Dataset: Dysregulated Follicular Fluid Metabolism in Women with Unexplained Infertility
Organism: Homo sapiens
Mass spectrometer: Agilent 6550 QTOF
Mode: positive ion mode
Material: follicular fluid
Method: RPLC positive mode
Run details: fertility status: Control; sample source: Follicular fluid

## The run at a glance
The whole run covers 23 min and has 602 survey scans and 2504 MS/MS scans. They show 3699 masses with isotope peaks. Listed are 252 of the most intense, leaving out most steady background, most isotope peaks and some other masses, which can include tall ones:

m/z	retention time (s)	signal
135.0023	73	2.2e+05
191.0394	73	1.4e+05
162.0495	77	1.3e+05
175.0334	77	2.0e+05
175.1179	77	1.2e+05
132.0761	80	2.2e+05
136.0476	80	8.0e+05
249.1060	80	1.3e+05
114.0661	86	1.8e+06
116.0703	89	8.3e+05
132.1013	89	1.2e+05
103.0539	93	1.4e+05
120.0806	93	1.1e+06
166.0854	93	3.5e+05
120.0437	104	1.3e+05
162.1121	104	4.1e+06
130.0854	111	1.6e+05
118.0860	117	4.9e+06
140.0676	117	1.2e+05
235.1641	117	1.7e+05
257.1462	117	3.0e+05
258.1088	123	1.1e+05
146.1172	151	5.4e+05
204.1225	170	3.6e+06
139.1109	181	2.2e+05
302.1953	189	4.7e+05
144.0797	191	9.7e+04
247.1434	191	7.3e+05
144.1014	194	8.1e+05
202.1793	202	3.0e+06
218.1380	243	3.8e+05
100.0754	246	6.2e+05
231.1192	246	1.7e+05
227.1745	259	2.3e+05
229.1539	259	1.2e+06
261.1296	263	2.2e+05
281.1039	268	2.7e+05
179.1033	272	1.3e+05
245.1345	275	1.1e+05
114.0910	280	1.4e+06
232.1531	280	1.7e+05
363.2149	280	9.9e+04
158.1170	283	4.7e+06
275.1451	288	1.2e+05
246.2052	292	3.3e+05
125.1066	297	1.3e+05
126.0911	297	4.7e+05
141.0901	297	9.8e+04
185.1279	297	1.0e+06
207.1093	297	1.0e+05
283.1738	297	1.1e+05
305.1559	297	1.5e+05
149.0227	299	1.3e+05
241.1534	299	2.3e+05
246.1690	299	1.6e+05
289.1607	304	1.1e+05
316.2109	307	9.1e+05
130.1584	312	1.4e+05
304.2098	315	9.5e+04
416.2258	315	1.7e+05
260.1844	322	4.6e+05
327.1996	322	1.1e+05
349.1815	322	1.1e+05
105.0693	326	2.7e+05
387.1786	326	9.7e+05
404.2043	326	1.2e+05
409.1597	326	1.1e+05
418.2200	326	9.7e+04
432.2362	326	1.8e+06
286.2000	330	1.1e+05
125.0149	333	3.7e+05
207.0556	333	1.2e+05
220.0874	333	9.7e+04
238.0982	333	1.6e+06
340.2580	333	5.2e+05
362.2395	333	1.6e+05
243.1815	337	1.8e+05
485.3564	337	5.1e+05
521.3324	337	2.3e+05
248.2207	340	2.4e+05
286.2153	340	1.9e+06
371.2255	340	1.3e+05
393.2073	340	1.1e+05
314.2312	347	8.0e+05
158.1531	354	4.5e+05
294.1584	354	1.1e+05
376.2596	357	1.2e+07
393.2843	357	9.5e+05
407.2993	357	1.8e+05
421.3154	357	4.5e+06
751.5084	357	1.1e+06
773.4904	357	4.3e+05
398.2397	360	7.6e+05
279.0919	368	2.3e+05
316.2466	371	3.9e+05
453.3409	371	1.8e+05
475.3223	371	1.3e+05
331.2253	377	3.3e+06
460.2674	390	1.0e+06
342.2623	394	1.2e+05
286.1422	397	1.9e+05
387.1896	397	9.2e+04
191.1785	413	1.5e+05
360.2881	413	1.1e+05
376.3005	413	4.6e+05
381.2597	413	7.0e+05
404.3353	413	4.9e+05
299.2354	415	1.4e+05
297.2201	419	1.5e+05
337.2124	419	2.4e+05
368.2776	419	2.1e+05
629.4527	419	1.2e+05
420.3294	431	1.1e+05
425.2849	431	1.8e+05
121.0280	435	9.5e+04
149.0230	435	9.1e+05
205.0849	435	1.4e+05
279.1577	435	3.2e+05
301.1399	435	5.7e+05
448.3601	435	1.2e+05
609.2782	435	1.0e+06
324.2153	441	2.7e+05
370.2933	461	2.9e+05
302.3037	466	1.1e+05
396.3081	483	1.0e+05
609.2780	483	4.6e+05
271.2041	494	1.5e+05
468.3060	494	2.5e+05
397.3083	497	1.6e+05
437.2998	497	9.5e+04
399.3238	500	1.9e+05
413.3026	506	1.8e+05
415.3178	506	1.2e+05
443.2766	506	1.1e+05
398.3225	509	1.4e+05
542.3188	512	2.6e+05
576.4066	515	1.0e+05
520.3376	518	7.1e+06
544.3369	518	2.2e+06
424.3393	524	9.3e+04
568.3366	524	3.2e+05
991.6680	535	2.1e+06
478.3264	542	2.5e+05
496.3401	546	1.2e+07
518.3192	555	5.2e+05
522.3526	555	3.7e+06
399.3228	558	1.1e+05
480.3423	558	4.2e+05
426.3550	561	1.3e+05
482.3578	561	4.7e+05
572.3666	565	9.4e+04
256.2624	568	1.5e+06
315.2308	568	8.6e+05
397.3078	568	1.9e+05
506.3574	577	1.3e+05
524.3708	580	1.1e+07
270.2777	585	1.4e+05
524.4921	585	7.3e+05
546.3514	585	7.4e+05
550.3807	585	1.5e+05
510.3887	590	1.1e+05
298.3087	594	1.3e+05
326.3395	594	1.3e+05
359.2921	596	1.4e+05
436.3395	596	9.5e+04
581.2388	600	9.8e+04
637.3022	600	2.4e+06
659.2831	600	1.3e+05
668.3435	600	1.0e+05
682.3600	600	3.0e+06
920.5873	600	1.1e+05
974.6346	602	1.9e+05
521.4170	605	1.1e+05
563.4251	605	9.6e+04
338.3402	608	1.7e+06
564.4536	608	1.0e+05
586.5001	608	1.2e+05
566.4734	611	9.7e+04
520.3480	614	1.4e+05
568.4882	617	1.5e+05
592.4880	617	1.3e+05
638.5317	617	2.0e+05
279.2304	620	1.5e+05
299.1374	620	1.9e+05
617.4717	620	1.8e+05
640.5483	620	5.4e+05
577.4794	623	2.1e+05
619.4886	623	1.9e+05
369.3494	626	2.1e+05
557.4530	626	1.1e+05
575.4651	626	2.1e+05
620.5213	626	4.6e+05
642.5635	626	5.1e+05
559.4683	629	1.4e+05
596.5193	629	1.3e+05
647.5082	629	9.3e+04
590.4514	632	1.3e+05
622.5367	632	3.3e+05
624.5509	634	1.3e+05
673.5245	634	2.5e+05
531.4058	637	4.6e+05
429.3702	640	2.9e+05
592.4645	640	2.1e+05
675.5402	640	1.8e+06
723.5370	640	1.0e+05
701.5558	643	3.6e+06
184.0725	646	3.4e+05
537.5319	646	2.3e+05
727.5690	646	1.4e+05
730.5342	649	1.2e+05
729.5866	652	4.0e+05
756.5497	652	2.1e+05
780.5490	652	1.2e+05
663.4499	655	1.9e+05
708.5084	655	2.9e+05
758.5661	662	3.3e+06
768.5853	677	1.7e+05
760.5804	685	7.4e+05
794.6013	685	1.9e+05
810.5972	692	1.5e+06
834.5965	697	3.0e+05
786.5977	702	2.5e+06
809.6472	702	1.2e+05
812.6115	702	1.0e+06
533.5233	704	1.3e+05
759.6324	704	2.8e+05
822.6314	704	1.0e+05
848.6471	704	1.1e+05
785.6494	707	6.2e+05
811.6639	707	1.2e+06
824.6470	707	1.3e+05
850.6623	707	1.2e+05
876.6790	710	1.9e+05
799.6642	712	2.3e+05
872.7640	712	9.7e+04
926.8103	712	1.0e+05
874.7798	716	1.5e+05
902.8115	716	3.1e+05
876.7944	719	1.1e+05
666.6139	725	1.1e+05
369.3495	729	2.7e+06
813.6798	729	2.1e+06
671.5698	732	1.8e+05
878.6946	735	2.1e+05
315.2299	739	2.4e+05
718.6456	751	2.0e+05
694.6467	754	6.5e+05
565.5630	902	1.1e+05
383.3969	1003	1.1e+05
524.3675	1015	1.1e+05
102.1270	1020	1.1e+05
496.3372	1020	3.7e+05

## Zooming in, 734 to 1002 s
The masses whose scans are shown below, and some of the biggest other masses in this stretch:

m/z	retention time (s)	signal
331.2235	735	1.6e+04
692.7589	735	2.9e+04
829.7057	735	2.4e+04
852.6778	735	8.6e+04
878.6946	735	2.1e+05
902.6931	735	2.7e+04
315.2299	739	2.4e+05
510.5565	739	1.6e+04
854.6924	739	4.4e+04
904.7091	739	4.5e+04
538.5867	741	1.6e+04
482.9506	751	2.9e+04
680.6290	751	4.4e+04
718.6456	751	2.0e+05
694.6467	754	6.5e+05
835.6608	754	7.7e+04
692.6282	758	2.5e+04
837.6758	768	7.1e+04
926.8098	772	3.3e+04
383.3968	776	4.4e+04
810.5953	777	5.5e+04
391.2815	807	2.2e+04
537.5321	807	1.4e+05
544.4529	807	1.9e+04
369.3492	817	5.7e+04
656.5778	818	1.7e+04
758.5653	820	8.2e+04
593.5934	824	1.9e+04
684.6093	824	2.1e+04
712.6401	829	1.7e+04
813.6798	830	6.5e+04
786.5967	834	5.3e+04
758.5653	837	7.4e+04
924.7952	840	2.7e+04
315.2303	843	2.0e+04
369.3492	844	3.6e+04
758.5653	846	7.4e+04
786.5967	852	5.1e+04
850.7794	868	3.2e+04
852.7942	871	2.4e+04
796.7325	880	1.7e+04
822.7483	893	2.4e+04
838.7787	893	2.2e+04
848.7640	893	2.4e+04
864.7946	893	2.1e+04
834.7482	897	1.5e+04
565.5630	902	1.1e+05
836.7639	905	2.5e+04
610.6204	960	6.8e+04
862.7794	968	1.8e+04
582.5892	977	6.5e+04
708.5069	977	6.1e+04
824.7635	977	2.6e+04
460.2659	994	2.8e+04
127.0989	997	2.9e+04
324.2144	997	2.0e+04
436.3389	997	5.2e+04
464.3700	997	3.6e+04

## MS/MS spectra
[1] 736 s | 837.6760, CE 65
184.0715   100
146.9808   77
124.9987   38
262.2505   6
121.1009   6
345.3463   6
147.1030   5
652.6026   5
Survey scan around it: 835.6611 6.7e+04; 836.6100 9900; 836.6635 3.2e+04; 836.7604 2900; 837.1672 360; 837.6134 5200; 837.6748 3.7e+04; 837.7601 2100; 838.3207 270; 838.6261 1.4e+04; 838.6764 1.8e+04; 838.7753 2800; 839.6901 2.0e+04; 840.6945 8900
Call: Composition C47H95N2NaO6P+; not identified further. This ion alone may not settle the call. Estimated probability 0.98.
Peak formulas, by exact mass:
  262.2505: C18H32N+
  146.9808: C2H5NaO4P+
  121.1009: C9H13+

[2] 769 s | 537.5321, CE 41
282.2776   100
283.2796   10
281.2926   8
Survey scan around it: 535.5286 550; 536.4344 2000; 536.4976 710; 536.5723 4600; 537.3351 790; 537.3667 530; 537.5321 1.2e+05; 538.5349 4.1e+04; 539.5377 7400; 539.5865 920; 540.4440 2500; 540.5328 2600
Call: [M+H]+ of C34H68N2O2; a weak lead is N-[2-(hexadecanoylamino)ethyl]hexadecanamide, CCCCCCCCCCCCCCCC(=O)NCCNC(=O)CCCCCCCCCCCCCCC or something close to it. Estimated probability 0.67. Class: Fatty Acyls.
Peak formulas, by exact mass:
  282.2776: C18H36NO+
  281.2926: C18H37N2+

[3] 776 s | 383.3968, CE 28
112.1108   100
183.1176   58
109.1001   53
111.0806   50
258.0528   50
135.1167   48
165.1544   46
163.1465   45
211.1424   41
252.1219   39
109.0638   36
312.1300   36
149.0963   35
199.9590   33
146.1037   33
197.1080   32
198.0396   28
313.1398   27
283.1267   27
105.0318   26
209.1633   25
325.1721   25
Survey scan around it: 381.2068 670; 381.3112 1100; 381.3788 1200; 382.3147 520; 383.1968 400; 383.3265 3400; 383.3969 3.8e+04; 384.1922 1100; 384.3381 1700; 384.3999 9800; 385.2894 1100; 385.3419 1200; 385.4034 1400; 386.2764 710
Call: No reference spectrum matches. Formula: undetermined. Small ions: 163.1465 C12H19+, 135.1167 C10H15+, 112.1108 C7H14N+, 109.1001 C8H13+.

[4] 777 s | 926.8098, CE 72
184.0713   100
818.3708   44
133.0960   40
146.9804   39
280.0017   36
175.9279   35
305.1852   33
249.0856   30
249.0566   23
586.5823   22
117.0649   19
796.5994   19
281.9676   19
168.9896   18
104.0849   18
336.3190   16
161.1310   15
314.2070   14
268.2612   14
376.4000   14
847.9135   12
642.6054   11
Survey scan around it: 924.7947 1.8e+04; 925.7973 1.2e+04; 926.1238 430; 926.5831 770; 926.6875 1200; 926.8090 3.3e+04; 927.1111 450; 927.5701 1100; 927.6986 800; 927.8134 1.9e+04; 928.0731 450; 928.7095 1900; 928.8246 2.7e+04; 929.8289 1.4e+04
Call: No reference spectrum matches. Formula: undetermined. Small ions: 161.1310 C12H17+, 133.0960 C5H13N2O2+, 117.0649 C4H9N2O2+.

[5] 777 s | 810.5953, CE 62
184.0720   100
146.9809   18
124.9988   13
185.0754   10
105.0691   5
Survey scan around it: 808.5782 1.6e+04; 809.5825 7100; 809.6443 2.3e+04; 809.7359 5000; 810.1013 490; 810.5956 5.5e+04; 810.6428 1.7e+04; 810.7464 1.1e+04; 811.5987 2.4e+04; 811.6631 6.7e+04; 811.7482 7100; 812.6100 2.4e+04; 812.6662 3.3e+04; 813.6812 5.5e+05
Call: Likely formula C46H84NO8P ([M+H]+, ion C46H85NO8P+). Estimated probability 0.89. Class: Glycerophospholipids.
Peak formulas, by exact mass:
  184.0720: C5H15NO4P+
  124.9988: C2H6O4P+
  105.0691: C8H9+

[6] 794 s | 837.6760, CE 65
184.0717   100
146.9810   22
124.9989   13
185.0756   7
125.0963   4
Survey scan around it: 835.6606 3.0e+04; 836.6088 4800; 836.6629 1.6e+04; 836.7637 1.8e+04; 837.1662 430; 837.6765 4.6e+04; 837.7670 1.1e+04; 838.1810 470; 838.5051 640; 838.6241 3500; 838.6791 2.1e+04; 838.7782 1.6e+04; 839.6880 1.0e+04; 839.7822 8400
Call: Composition C47H95N2NaO6P+; not identified further. This ion alone may not settle the call. Estimated probability 0.98.
Peak formulas, by exact mass:
  146.9810: C2H5NaO4P+

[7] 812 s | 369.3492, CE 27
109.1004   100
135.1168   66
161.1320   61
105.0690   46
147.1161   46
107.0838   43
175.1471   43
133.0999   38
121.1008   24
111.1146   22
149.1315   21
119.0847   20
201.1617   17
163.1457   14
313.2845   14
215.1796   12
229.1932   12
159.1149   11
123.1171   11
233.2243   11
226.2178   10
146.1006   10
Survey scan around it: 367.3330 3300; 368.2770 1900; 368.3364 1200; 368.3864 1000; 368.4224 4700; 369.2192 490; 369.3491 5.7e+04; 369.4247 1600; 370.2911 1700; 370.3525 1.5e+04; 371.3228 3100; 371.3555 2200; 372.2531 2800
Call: Composition C27H45+; not identified further. Estimated probability 1.00. Class: Steroids and steroid derivatives.
Peak formulas, by exact mass:
  233.2243: C17H29+
  229.1932: C17H25+
  201.1617: C15H21+
  175.1471: C13H19+
  161.1320: C12H17+
  159.1149: C12H15+
  149.1315: C11H17+
  147.1161: C11H15+
  135.1168: C10H15+
  133.0999: C10H13+
  121.1008: C9H13+
  119.0847: C9H11+
  109.1004: C8H13+
  105.0690: C8H9+

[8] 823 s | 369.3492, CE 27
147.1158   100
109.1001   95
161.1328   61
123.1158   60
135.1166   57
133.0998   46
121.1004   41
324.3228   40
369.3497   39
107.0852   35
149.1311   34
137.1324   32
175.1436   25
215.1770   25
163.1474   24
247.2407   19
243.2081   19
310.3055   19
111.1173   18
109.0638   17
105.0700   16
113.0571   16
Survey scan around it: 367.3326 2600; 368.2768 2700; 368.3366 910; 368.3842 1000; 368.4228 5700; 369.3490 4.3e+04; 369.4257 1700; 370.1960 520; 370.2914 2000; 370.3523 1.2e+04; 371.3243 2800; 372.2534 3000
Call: Composition C27H45+; not identified further. Estimated probability 1.00.
Peak formulas, by exact mass:
  369.3497: C27H45+ (precursor)
  247.2407: C18H31+
  243.2081: C18H27+
  215.1770: C16H23+
  163.1474: C12H19+
  149.1311: C11H17+
  147.1158: C11H15+
  137.1324: C10H17+
  135.1166: C10H15+
  133.0998: C10H13+
  123.1158: C9H15+
  121.1004: C9H13+
  109.1001: C8H13+
  107.0852: C8H11+
  105.0700: C8H9+
Candidates, with the chance of each:
  Cholesterol, CC(C)CCCC(C)C1CCC2C3CC=C4CC(O)CCC4(C)C3CCC12C as [M+H-H2O]+ (0.12)
  CC(C)CCCC(C)C1CCC2C3C(O)CC4CCCC(O)C4(C)C3CCC12C as [M+H-2H2O]+ (0.04)
  5-beta-cholestan-3-beta,6-beta-diol, CC(C)CCCC(C)C1CCC2C3CC(O)C4CC(O)CCC4(C)C3CCC12C as [M+H-2H2O]+ (0.04)
  5beta-cholestane-3alpha,7alpha-diol, CC(C)CCCC(C)C1CCC2C3C(O)CC4CC(O)CCC4(C)C3CCC12C as [M+H-2H2O]+ (0.03)
  not listed (0.77)

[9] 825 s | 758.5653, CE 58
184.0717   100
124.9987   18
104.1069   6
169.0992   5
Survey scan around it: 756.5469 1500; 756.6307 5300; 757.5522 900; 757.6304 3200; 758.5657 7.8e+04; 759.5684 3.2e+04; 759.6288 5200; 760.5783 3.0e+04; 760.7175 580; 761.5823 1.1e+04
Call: [M+H]+ of PC 34:2, C42H80NO8P (rule-based lipid annotation).
Peak formulas, by exact mass:
  184.0717: C5H15NO4P+
  169.0992: C13H13+
  124.9987: C2H6O4P+
  104.1069: C5H14NO+

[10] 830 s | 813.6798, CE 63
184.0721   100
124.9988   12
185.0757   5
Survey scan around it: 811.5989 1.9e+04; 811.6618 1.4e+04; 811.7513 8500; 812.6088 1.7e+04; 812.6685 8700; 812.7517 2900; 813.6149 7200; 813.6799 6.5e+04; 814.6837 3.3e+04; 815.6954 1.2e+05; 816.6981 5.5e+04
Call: Fragments are those of a sphingomyelin. Mass fits SM 42:2;O2, C47H93N2O6P, as [M+H]+.
Peak formulas, by exact mass:
  184.0721: C5H15NO4P+
  124.9988: C2H6O4P+

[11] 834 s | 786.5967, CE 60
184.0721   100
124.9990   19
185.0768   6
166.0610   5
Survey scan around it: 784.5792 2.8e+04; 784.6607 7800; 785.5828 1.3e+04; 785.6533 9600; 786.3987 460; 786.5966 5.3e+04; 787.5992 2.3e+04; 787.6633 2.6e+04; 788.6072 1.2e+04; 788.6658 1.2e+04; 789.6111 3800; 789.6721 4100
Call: phosphatidylcholine; PC 36:2; C44H84NO8P; [M+H]+. Only the total of carbons and double bonds is known.
Peak formulas, by exact mass:
  184.0721: C5H15NO4P+
  166.0610: C5H13NO3P+
  124.9990: C2H6O4P+

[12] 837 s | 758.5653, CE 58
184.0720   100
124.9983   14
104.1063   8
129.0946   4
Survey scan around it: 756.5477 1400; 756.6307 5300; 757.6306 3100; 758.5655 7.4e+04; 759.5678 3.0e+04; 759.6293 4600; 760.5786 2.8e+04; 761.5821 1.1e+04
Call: [M+H]+ of PC 34:2, C42H80NO8P (rule-based lipid annotation).
Peak formulas, by exact mass:
  184.0720: C5H15NO4P+
  124.9983: C2H6O4P+
  104.1063: C5H14NO+

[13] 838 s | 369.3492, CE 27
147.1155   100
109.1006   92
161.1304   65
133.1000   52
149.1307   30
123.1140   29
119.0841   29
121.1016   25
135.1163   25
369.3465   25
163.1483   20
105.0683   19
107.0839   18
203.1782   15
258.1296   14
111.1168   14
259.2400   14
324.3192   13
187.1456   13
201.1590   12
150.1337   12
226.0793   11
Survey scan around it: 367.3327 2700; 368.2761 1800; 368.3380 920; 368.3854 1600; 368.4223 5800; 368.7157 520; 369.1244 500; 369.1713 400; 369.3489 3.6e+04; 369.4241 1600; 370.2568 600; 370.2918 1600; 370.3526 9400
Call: Composition C27H45+; not identified further. Estimated probability 0.91.
Peak formulas, by exact mass:
  369.3465: C27H45+ (precursor)
  259.2400: C19H31+
  203.1782: C15H23+
  149.1307: C11H17+
  147.1155: C11H15+
  135.1163: C10H15+
  133.1000: C10H13+
  119.0841: C9H11+
  111.1168: C8H15+
  109.1006: C8H13+
  107.0839: C8H11+
  105.0683: C8H9+

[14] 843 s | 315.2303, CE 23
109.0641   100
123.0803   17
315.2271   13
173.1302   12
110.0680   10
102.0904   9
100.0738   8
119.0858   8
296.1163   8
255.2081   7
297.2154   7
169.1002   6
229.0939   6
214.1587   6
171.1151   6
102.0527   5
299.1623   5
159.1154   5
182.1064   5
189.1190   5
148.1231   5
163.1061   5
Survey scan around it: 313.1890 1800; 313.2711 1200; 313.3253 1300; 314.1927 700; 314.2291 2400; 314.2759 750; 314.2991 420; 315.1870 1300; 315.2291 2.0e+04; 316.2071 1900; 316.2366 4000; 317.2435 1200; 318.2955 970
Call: Composition C21H31O2+; not identified further. Estimated probability 0.98. Class: Steroids and steroid derivatives.
Peak formulas, by exact mass:
  315.2271: C21H31O2+ (precursor)
  255.2081: C19H27+ (loss of C2H4O2)
  171.1151: C13H15+
  169.1002: C13H13+
  159.1154: C12H15+
  123.0803: C8H11O+
  119.0858: C9H11+
  109.0641: C7H9O+

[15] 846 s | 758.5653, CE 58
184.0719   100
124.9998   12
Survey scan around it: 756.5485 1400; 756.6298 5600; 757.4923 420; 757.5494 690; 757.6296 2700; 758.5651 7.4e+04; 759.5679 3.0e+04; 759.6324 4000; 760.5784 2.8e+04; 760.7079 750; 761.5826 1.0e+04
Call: PC 34:2, C42H80NO8P, [M+H]+; phosphatidylcholine by its class-specific fragments. Only the total of carbons and double bonds is known.
Peak formulas, by exact mass:
  184.0719: C5H15NO4P+
  124.9998: C2H6O4P+

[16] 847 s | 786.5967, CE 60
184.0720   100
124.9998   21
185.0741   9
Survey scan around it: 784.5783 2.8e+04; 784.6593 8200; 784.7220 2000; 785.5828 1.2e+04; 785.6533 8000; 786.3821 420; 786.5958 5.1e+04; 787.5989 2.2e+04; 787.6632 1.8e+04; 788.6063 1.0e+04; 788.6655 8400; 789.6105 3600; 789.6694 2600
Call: PC 36:2, C44H84NO8P, [M+H]+; phosphatidylcholine by its class-specific fragments.
Peak formulas, by exact mass:
  184.0720: C5H15NO4P+
  124.9998: C2H6O4P+

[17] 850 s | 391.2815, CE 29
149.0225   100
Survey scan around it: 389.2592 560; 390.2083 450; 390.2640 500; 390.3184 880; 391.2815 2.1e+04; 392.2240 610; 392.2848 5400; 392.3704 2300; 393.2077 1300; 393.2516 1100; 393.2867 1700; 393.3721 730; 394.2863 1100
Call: Composition C24H39O4+; not identified further. Estimated probability 0.95. Class: Benzene and substituted derivatives.
Peak formulas, by exact mass:
  149.0225: C8H5O3+
Candidates for C24H38O4 [M+H]+, with the chance of each:
  Dioctyl Phthalate, CCCCCCCCOC(=O)c1ccccc1C(=O)OCCCCCCCC (0.06)
  Diisooctyl phthalate, CC(C)CCCCCOC(=O)c1ccccc1C(=O)OCCCCCC(C)C (0.05)
  Di-n-2-propylpentylphthalate, CCCC(CCC)COC(=O)c1ccccc1C(=O)OCC(CCC)CCC (0.04)
  not listed (0.85)

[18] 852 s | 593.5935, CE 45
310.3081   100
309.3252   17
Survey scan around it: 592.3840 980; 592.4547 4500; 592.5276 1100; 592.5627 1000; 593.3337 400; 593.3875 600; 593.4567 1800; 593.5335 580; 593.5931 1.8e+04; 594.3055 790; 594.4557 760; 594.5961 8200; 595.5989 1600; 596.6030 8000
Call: Likely formula C38H76N2O2 ([M+H]+, ion C38H77N2O2+). Estimated probability 0.95.
Peak formulas, by exact mass:
  310.3081: C20H40NO+
  309.3252: C20H41N2+
Candidates for C38H76N2O2 [M+H]+, with the chance of each:
  CCCCCCCCCCCCCCCCCC(=O)NCCNC(=O)CCCCCCCCCCCCCCCCC (0.56)
  N-(2-aminoethyl)-N-octadecanoyloctadecanamide, CCCCCCCCCCCCCCCCCC(=O)N(CCN)C(=O)CCCCCCCCCCCCCCCCC (0.04)
  not listed (0.40)

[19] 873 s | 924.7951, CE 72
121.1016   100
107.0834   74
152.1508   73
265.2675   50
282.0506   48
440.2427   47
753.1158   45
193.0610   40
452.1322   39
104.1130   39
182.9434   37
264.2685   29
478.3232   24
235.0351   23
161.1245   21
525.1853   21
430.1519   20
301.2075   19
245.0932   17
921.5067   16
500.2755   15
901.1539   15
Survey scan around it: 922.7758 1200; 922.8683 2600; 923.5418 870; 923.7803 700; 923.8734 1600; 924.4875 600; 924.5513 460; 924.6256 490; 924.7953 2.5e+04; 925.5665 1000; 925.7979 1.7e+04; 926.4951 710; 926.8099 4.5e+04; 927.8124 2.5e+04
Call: Tentative composition C59H106NO6+. This scan alone may not settle the call. Some main peaks are unassigned, so the spectrum may be mixed.

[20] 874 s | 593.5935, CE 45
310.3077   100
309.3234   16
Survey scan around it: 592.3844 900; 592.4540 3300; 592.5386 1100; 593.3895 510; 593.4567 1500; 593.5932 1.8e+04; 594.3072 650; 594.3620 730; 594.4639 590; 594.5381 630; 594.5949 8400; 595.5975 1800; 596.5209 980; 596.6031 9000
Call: Likely formula C38H76N2O2 ([M+H]+, ion C38H77N2O2+). Estimated probability 0.95.
Peak formulas, by exact mass:
  310.3077: C20H40NO+
  309.3234: C20H41N2+
Candidates for C38H76N2O2 [M+H]+, with the chance of each:
  CCCCCCCCCCCCCCCCCC(=O)NCCNC(=O)CCCCCCCCCCCCCCCCC (0.57)
  N-(2-aminoethyl)-N-octadecanoyloctadecanamide, CCCCCCCCCCCCCCCCCC(=O)N(CCN)C(=O)CCCCCCCCCCCCCCCCC (0.04)
  not listed (0.39)

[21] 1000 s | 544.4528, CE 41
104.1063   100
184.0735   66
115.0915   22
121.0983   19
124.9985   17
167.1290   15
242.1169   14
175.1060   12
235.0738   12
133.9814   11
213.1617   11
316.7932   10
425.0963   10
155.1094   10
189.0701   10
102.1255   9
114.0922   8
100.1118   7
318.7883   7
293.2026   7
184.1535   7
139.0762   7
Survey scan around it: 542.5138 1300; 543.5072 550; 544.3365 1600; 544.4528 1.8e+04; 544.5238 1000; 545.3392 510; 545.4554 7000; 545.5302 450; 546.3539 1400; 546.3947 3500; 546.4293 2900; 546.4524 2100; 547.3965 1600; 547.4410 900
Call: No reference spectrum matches. Formula: undetermined. Small ions: 104.1063 C5H14NO+, 100.1118 C6H14N+.

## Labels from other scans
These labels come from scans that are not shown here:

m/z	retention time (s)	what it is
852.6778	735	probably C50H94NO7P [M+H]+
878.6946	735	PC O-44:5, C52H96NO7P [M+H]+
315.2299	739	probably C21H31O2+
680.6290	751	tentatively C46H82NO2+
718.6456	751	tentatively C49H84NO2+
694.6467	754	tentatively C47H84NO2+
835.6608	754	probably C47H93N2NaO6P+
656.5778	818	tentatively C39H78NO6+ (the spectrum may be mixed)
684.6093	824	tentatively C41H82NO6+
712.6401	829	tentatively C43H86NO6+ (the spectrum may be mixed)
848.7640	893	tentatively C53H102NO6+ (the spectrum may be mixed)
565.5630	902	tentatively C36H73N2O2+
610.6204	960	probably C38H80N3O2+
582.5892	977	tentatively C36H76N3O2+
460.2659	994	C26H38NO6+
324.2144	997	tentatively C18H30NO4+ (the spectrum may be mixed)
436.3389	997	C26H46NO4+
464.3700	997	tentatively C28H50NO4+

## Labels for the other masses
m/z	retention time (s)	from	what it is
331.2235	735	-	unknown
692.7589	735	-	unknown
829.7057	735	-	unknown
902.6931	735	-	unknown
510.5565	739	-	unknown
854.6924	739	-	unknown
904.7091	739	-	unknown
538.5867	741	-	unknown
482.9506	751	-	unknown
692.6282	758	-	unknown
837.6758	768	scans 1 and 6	probably C47H95N2NaO6P+
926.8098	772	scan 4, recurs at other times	unknown (perhaps background, or a peak's tail)
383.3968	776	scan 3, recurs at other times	unknown (perhaps background, or a peak's tail)
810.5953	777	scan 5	probably C46H84NO8P [M+H]+
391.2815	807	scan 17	C24H39O4+
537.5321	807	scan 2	tentatively N-[2-(hexadecanoylamino)ethyl]hexadecanamide or an isomer, C34H68N2O2 [M+H]+, usually a lab contaminant
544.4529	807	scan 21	unknown
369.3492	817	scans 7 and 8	C27H45+
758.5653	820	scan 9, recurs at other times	PC 34:2, C42H80NO8P [M+H]+ (perhaps background, or a peak's tail)
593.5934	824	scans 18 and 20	probably C38H76N2O2 [M+H]+
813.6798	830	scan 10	SM 42:2;O2, C47H93N2O6P [M+H]+
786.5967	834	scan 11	PC 36:2, C44H84NO8P [M+H]+
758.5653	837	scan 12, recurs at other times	PC 34:2, C42H80NO8P [M+H]+ (perhaps background, or a peak's tail)
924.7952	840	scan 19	tentatively C59H106NO6+ (the spectrum may be mixed)
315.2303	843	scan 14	C21H31O2+
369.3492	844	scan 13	C27H45+
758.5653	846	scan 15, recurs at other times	PC 34:2, C42H80NO8P [M+H]+ (perhaps background, or a peak's tail)
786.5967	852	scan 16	PC 36:2, C44H84NO8P [M+H]+
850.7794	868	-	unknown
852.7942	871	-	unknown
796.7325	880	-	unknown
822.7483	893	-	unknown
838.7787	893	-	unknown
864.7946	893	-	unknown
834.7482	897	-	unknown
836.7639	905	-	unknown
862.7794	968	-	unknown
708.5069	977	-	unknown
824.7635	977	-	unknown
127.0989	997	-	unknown